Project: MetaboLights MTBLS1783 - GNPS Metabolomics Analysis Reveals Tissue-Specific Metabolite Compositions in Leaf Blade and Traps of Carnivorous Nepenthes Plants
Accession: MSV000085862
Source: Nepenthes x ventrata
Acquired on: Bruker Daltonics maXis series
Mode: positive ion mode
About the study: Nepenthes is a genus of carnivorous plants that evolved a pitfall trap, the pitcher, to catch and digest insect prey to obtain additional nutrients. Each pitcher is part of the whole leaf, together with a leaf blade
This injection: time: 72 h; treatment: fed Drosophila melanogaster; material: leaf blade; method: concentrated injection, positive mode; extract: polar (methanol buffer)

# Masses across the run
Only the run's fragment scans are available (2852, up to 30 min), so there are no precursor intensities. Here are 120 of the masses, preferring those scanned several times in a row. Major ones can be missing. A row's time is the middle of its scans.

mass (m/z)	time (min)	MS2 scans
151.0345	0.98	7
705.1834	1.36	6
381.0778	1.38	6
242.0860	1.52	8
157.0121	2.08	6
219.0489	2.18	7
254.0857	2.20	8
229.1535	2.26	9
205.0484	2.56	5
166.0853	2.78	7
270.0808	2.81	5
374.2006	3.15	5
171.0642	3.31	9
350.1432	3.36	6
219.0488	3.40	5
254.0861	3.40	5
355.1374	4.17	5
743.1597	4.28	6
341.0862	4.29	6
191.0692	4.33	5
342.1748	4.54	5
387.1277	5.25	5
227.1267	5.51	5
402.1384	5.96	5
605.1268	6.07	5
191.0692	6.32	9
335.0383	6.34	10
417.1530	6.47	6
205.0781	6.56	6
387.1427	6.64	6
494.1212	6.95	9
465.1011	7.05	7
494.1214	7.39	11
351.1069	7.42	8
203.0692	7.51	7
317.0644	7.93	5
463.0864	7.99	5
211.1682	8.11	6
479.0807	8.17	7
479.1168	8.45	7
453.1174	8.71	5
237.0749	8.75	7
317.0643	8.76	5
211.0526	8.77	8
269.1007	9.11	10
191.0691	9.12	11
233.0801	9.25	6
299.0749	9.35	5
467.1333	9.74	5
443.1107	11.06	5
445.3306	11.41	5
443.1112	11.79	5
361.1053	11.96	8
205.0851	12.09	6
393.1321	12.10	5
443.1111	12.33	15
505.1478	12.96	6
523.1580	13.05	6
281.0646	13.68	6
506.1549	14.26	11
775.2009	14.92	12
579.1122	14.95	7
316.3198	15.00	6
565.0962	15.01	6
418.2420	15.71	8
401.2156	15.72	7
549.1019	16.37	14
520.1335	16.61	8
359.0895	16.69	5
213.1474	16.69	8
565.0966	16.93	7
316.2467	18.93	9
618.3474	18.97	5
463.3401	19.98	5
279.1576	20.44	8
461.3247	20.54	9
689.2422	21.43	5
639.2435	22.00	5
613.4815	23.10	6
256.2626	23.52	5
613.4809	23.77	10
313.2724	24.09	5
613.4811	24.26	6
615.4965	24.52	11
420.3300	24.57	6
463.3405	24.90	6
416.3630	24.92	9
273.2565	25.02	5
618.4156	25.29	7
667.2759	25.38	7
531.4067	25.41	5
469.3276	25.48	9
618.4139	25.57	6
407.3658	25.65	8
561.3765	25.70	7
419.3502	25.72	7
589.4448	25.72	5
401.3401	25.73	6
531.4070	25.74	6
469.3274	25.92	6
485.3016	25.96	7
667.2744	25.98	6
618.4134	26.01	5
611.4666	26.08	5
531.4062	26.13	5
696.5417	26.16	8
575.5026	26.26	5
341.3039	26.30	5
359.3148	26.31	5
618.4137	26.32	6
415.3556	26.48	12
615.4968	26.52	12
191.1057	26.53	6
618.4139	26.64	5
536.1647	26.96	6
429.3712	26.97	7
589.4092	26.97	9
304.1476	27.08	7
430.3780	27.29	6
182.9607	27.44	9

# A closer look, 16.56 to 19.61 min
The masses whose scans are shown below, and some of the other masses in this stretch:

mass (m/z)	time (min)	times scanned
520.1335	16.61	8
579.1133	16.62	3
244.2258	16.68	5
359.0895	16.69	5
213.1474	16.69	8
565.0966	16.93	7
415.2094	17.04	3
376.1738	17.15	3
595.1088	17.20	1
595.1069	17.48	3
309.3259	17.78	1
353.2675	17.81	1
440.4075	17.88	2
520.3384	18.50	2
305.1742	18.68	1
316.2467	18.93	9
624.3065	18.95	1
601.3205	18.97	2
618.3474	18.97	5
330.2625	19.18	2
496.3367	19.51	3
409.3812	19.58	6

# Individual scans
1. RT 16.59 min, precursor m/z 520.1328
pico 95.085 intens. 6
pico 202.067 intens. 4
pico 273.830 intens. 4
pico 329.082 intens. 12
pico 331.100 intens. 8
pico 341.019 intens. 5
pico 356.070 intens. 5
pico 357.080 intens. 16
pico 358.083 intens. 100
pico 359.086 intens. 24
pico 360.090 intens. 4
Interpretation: Precursor loses C6H10O5 to 358.083. By mass alone: 95.085 C7H11+. Formula: undetermined. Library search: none.

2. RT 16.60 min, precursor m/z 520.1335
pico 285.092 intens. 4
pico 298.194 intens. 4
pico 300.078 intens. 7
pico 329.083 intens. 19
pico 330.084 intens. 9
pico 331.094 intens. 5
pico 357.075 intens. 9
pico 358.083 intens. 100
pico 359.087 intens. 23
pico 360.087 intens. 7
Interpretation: Precursor loses C6H10O5 to 358.083. Formula candidates: C29H23NNaO7+, score 0.10. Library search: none.

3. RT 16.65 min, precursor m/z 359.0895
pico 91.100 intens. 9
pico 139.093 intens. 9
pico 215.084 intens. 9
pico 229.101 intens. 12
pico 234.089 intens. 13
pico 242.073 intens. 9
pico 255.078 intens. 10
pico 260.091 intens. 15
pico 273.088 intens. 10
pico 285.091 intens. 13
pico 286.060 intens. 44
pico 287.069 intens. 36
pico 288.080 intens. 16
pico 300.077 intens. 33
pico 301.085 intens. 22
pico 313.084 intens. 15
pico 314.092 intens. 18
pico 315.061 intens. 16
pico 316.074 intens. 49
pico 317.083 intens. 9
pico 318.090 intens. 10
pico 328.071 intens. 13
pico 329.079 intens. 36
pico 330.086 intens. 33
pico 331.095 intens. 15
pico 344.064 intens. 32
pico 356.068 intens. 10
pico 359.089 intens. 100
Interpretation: Ion C22H15O5+, likely [M+H]+ of C22H14O5; structure open. Confidence 0.82.
Candidates for C22H14O5 [M+H]+, with the chance of each:
  COc1ccc2c(c1)Oc1cc(O)ccc1C21OC(=O)c2c1ccc1c2C1 (in silico): 5%
  C=Cc1ccc2c(c1)C(=O)OC21c2ccc(O)cc2Oc2cc(O)ccc21: 5%
  C=Cc1cccc2c1C(=O)OC21c2ccc(O)cc2Oc2cc(O)ccc21: 4%
  something else: 86%
Peak formulas, by exact mass:
  215.084 C17H11+
  229.101 C18H13+
  242.073 C18H10O+•
  285.091 C20H13O2+
  287.069 C19H11O3+
  300.077 C20H12O3+•
  301.085 C20H13O3+
  313.084 C21H13O3+
  314.092 C21H14O3+•
  316.074 C20H12O4+•
  318.090 C20H14O4+•
  328.071 C21H12O4+•
  329.079 C21H13O4+
  330.086 C21H14O4+•
  331.095 C21H15O4+
  359.089 precursor

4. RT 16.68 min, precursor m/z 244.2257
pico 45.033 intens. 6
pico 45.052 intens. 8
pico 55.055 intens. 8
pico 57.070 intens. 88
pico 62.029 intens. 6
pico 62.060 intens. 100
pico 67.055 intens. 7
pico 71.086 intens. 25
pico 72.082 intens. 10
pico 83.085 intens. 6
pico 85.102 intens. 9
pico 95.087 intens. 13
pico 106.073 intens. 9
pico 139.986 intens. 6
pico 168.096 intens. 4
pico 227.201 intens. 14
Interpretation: [M+H]+ of NAE 12:0, C14H29NO2 (rule-based lipid annotation).
Peak formulas, by exact mass:
  45.033 C2H5O+
  55.055 C4H7+
  57.070 C4H9+
  62.060 C2H8NO+
  67.055 C5H7+
  71.086 C5H11+
  83.085 C6H11+
  85.102 C6H13+
  227.201 C14H27O2+

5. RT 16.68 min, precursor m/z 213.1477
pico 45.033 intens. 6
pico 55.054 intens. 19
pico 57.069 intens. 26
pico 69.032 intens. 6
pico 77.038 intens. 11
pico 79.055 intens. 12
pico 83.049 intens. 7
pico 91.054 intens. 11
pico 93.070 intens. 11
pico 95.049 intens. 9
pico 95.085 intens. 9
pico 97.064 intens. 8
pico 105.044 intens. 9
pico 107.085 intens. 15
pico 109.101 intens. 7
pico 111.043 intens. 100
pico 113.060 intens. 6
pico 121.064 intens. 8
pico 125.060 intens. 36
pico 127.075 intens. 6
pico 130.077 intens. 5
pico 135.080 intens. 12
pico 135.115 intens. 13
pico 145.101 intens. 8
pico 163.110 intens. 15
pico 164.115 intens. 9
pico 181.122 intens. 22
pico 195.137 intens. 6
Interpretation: Ion C12H21O3+, likely [M+H]+ of C12H20O3; structure open. Confidence 0.93.
Peak formulas, by exact mass:
  45.033 C2H5O+
  55.054 C4H7+
  57.069 C4H9+
  69.032 C4H5O+
  77.038 C6H5+
  79.055 C6H7+
  83.049 C5H7O+
  91.054 C7H7+
  93.070 C7H9+
  95.049 C6H7O+
  95.085 C7H11+
  97.064 C6H9O+
  107.085 C8H11+
  109.101 C8H13+
  111.043 C6H7O2+
  113.060 C6H9O2+
  125.060 C7H9O2+
  127.075 C7H11O2+
  135.080 C9H11O+
  145.101 C11H13+
  181.122 C11H17O2+
  195.137 C12H19O2+

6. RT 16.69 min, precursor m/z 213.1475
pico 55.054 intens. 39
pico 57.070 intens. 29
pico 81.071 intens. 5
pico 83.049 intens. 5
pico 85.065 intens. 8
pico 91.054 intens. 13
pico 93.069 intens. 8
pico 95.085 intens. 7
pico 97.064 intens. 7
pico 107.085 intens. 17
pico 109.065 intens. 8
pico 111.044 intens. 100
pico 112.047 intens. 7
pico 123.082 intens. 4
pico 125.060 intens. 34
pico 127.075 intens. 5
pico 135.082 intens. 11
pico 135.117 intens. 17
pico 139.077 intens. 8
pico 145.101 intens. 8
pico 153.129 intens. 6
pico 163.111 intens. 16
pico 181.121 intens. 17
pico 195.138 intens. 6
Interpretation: Composition C12H21O3+; not identified further. Confidence 1.00.
Peak formulas, by exact mass:
  55.054 C4H7+
  57.070 C4H9+
  83.049 C5H7O+
  85.065 C5H9O+
  91.054 C7H7+
  93.069 C7H9+
  95.085 C7H11+
  97.064 C6H9O+
  107.085 C8H11+
  109.065 C7H9O+
  111.044 C6H7O2+
  125.060 C7H9O2+
  127.075 C7H11O2+
  135.117 C10H15+
  145.101 C11H13+
  163.111 C11H15O+
  181.121 C11H17O2+
  195.138 C12H19O2+

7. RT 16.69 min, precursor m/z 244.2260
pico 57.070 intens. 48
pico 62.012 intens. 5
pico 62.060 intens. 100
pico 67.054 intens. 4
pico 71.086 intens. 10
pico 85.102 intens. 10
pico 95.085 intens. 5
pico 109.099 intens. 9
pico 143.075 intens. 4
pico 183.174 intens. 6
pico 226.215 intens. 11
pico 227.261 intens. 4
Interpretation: N-acylethanolamine; NAE 12:0; C14H29NO2; [M+H]+.
Peak formulas, by exact mass:
  57.070 C4H9+
  62.060 C2H8NO+
  67.054 C5H7+
  71.086 C5H11+
  95.085 C7H11+
  183.174 C12H23O+
  226.215 C14H28NO+

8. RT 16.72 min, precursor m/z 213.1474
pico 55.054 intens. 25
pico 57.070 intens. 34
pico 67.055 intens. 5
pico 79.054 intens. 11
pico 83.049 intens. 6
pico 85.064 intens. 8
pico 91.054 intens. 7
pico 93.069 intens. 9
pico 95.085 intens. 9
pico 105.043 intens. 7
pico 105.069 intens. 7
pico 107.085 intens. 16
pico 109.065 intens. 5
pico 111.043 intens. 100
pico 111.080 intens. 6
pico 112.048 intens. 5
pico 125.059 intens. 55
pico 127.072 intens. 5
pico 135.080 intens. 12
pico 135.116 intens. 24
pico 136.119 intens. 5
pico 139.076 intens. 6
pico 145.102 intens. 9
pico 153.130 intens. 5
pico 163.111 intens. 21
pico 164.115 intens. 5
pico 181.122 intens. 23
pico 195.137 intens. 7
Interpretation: Composition C12H21O3+; not identified further. Confidence 1.00.
Peak formulas, by exact mass:
  55.054 C4H7+
  57.070 C4H9+
  79.054 C6H7+
  83.049 C5H7O+
  85.064 C5H9O+
  91.054 C7H7+
  93.069 C7H9+
  95.085 C7H11+
  105.069 C8H9+
  107.085 C8H11+
  109.065 C7H9O+
  111.043 C6H7O2+
  111.080 C7H11O+
  125.059 C7H9O2+
  135.080 C9H11O+
  135.116 C10H15+
  139.076 C8H11O2+
  163.111 C11H15O+
  181.122 C11H17O2+
  195.137 C12H19O2+

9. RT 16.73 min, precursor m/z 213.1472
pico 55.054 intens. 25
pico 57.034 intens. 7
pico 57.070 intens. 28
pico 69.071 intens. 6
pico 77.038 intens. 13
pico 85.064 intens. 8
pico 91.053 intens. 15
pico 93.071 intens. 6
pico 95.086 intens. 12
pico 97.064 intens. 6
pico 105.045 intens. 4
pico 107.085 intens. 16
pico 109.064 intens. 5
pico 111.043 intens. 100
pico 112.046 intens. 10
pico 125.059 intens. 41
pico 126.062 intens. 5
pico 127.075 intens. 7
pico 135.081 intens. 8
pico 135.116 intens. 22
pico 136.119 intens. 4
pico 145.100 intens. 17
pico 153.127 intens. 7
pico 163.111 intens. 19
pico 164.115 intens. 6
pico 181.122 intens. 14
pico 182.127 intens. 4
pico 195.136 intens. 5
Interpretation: Composition C12H21O3+; not identified further. Confidence 1.00.
Peak formulas, by exact mass:
  55.054 C4H7+
  57.034 C3H5O+
  57.070 C4H9+
  77.038 C6H5+
  85.064 C5H9O+
  91.053 C7H7+
  93.071 C7H9+
  95.086 C7H11+
  97.064 C6H9O+
  107.085 C8H11+
  109.064 C7H9O+
  111.043 C6H7O2+
  125.059 C7H9O2+
  127.075 C7H11O2+
  135.081 C9H11O+
  135.116 C10H15+
  145.100 C11H13+
  153.127 C10H17O+
  163.111 C11H15O+
  181.122 C11H17O2+

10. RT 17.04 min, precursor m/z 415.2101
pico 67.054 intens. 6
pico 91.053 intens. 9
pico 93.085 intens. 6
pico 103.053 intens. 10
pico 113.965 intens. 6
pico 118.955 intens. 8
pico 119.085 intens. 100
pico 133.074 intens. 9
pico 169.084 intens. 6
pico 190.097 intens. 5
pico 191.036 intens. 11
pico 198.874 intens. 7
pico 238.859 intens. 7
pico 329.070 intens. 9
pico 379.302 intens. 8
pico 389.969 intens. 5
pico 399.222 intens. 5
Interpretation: Composition C24H31O6+; not identified further. Confidence 0.95.
Peak formulas, by exact mass:
  67.054 C5H7+
  91.053 C7H7+
  119.085 C9H11+
  169.084 C9H13O3+

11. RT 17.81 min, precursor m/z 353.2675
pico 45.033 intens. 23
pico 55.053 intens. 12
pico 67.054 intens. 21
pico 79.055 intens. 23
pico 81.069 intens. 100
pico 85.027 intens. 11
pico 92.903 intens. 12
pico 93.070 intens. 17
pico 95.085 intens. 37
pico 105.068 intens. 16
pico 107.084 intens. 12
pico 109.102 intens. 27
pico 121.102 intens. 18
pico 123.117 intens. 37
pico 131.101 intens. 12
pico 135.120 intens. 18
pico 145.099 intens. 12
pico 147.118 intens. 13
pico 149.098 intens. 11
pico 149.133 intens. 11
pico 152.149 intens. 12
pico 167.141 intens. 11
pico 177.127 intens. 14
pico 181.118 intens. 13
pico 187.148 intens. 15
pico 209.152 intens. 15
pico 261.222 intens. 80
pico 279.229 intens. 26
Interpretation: Ion formula probably C21H37O4+. Confidence 0.89.
Peak formulas, by exact mass:
  45.033 C2H5O+
  55.053 C4H7+
  67.054 C5H7+
  79.055 C6H7+
  81.069 C6H9+
  93.070 C7H9+
  95.085 C7H11+
  109.102 C8H13+
  123.117 C9H15+
  149.133 C11H17+
  177.127 C12H17O+
  187.148 C14H19+
  209.152 C13H21O2+
  261.222 C18H29O+

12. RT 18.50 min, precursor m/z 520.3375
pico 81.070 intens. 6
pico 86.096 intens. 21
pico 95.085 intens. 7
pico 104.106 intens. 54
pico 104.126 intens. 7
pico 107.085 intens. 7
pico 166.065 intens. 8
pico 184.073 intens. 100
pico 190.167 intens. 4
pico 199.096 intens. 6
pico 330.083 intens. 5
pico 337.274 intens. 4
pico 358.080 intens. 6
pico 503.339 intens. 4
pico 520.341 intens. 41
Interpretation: Lipid: LPC 18:2 (C26H50NO7P, [M+H]+).
Peak formulas, by exact mass:
  81.070 C6H9+
  86.096 C5H12N+
  95.085 C7H11+
  104.106 C5H14NO+
  107.085 C8H11+
  166.065 C12H8N+
  184.073 C5H15NO4P+
  199.096 C10H15O4+
  337.274 C21H37O3+
  520.341 precursor

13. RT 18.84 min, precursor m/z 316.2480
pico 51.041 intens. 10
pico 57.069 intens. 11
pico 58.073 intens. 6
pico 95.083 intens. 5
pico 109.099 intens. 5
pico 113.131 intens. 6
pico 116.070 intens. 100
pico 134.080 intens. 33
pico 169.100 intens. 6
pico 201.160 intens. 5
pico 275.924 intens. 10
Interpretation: Composition C17H34NO4+; not identified further. Confidence 1.00.
Peak formulas, by exact mass:
  57.069 C4H9+
  116.070 C5H10NO2+
  134.080 C5H12NO3+
  169.100 C13H13+

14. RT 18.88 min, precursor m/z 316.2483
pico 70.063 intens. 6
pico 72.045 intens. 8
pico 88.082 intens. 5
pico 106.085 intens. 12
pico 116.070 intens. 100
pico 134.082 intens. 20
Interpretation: Composition C17H34NO4+; not identified further. Confidence 1.00.
Peak formulas, by exact mass:
  72.045 C3H6NO+
  106.085 C4H12NO2+
  116.070 C5H10NO2+
  134.082 C5H12NO3+

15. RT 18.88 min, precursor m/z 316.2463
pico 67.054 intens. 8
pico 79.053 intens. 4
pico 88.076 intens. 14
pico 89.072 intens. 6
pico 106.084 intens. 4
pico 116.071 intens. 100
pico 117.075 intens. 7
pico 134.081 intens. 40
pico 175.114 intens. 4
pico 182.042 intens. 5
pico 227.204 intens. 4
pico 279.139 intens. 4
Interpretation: Composition C17H34NO4+; not identified further. Confidence 1.00.
Peak formulas, by exact mass:
  67.054 C5H7+
  79.053 C6H7+
  88.076 C4H10NO+
  116.071 C5H10NO2+
  134.081 C5H12NO3+

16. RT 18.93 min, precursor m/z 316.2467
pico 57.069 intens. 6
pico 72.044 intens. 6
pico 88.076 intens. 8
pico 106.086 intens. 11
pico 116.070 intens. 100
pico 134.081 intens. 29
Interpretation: Composition C17H34NO4+; not identified further. Confidence 1.00.
Peak formulas, by exact mass:
  57.069 C4H9+
  72.044 C3H6NO+
  88.076 C4H10NO+
  106.086 C4H12NO2+
  116.070 C5H10NO2+
  134.081 C5H12NO3+

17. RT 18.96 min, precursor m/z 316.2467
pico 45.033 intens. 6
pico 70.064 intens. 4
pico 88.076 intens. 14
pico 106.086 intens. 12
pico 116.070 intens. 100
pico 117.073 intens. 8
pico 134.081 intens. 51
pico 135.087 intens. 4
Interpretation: Composition C17H34NO4+; not identified further. Confidence 1.00.
Peak formulas, by exact mass:
  45.033 C2H5O+
  70.064 C4H8N+
  88.076 C4H10NO+
  106.086 C4H12NO2+
  116.070 C5H10NO2+
  134.081 C5H12NO3+

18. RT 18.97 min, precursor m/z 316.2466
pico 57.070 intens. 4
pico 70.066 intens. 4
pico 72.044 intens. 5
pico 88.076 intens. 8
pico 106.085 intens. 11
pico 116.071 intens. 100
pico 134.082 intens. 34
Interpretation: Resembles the [M+H]+ spectrum of Lauric isopropanolamide (CCCCCCCCCCCC(=O)NCC(C)O, m/z 258.2428); the precursor differs by +C2H2O2. Formula C17H33NO4, [M+H]+. The link is tentative.
Peak formulas, by exact mass:
  57.070 C4H9+
  116.071 C5H10NO2+
  134.082 C5H12NO3+

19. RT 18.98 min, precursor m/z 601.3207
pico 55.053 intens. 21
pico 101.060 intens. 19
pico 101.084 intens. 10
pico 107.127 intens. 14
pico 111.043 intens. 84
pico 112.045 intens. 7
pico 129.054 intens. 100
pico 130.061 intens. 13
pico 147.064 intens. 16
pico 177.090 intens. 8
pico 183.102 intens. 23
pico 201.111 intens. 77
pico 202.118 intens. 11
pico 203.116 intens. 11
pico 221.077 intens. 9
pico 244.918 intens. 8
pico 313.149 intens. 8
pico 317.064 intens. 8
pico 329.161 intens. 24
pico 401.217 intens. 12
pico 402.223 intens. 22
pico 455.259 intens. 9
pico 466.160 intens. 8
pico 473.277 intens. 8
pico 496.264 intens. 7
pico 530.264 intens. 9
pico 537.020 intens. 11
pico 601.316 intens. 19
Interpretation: [M+H]+ of C30H48O12, probably (AA-BD)3 cyclic, O=C1CCCCC(=O)OCCCCOC(=O)CCCCC(=O)OCCCCOC(=O)CCCCC(=O)OCCCCO1. Confidence 0.75.
Candidates for C30H48O12 [M+H]+, with the chance of each:
  (AA-BD)3 cyclic, O=C1CCCCC(=O)OCCCCOC(=O)CCCCC(=O)OCCCCOC(=O)CCCCC(=O)OCCCCO1: 75%
  something else: 25%
Peak formulas, by exact mass:
  55.053 C4H7+
  101.060 C5H9O2+
  111.043 C6H7O2+
  129.054 C6H9O3+
  147.064 C6H11O4+
  177.090 C11H13O2+
  183.102 C10H15O3+
  201.111 C10H17O4+
  313.149 C12H25O9+
  317.064 C16H13O7+
  401.217 C20H33O8+
  402.223 C20H34O8+•
  601.316 precursor

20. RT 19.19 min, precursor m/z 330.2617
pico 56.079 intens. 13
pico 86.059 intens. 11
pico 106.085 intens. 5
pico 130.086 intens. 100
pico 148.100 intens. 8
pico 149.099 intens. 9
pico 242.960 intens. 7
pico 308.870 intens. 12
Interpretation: Composition C18H36NO4+; not identified further. Confidence 0.99.
Peak formulas, by exact mass:
  86.059 C4H8NO+
  106.085 C4H12NO2+
  130.086 C6H12NO2+

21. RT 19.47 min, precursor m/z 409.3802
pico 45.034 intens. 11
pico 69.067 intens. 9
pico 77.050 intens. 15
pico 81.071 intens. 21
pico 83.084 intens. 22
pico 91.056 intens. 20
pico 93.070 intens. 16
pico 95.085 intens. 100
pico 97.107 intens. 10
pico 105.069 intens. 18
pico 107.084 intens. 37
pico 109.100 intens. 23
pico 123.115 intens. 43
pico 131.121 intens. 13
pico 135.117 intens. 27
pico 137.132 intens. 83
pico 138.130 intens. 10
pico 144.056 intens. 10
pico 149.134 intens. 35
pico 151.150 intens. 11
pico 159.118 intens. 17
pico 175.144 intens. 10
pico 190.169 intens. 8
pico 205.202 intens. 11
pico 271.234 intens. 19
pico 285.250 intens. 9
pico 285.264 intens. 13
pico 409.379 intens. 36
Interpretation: Composition C30H49+; not identified further. Confidence 0.93.
Peak formulas, by exact mass:
  81.071 C6H9+
  83.084 C6H11+
  93.070 C7H9+
  95.085 C7H11+
  105.069 C8H9+
  109.100 C8H13+
  135.117 C10H15+
  137.132 C10H17+
  159.118 C12H15+
  409.379 precursor

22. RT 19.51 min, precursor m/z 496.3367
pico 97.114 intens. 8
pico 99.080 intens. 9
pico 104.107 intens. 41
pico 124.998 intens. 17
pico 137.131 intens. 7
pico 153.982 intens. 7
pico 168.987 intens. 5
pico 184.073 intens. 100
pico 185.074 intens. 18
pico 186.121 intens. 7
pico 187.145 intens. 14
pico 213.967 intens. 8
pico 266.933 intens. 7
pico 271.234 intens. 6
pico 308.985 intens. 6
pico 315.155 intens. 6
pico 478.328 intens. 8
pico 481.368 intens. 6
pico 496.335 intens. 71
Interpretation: Level 3: LPC 16:0 | C24H50NO7P | [M+H]+.
Peak formulas, by exact mass:
  99.080 C6H11O+
  104.107 C5H14NO+
  184.073 C5H15NO4P+
  315.155 C12H28O7P+
  478.328 C24H49NO6P+
  496.335 precursor

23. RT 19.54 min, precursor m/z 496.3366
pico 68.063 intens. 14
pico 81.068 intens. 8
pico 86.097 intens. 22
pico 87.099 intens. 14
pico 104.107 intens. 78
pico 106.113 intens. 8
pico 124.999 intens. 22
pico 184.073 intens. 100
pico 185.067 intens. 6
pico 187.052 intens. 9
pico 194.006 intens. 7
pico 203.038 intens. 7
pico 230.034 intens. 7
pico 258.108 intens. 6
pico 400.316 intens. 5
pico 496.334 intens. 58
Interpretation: lysophosphatidylcholine; LPC 16:0; C24H50NO7P; [M+H]+.
Peak formulas, by exact mass:
  86.097 C5H12N+
  104.107 C5H14NO+
  124.999 C2H6O4P+
  184.073 C5H15NO4P+
  187.052 C8H12O3P+
  258.108 C8H21NO6P+
  496.334 precursor

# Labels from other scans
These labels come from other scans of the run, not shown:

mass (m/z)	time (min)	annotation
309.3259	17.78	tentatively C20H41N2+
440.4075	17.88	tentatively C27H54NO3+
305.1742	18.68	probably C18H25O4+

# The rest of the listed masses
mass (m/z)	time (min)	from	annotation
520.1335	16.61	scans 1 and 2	no label
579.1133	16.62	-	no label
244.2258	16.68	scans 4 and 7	NAE 12:0, C14H29NO2 [M+H]+
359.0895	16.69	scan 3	probably C22H14O5 [M+H]+
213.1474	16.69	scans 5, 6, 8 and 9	probably C12H20O3 [M+H]+
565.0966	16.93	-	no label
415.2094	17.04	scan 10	C24H31O6+
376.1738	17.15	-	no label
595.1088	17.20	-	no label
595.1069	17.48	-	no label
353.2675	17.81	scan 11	tentatively C21H37O4+
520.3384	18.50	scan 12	LPC 18:2, C26H50NO7P [M+H]+
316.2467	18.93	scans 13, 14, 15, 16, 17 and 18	probably C17H33NO4 [M+H]+
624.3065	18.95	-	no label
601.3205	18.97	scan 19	likely (AA-BD)3 cyclic, C30H48O12 [M+H]+, usually a lab contaminant
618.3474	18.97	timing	probably [M+NH4]+ of the molecule that gives 601.3205 (likely (AA-BD)3 cyclic), usually a lab contaminant
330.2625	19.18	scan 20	C18H36NO4+
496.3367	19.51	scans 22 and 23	LPC 16:0, C24H50NO7P [M+H]+
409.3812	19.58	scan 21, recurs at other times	C30H49+ (perhaps background, or a peak's tail)

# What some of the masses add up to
- At 18.97 min, 2 masses probably come from one molecule, likely (AA-BD)3 cyclic (C30H48O12), usually a lab contaminant: 601.3205 [M+H]+ and 618.3474 [M+NH4]+.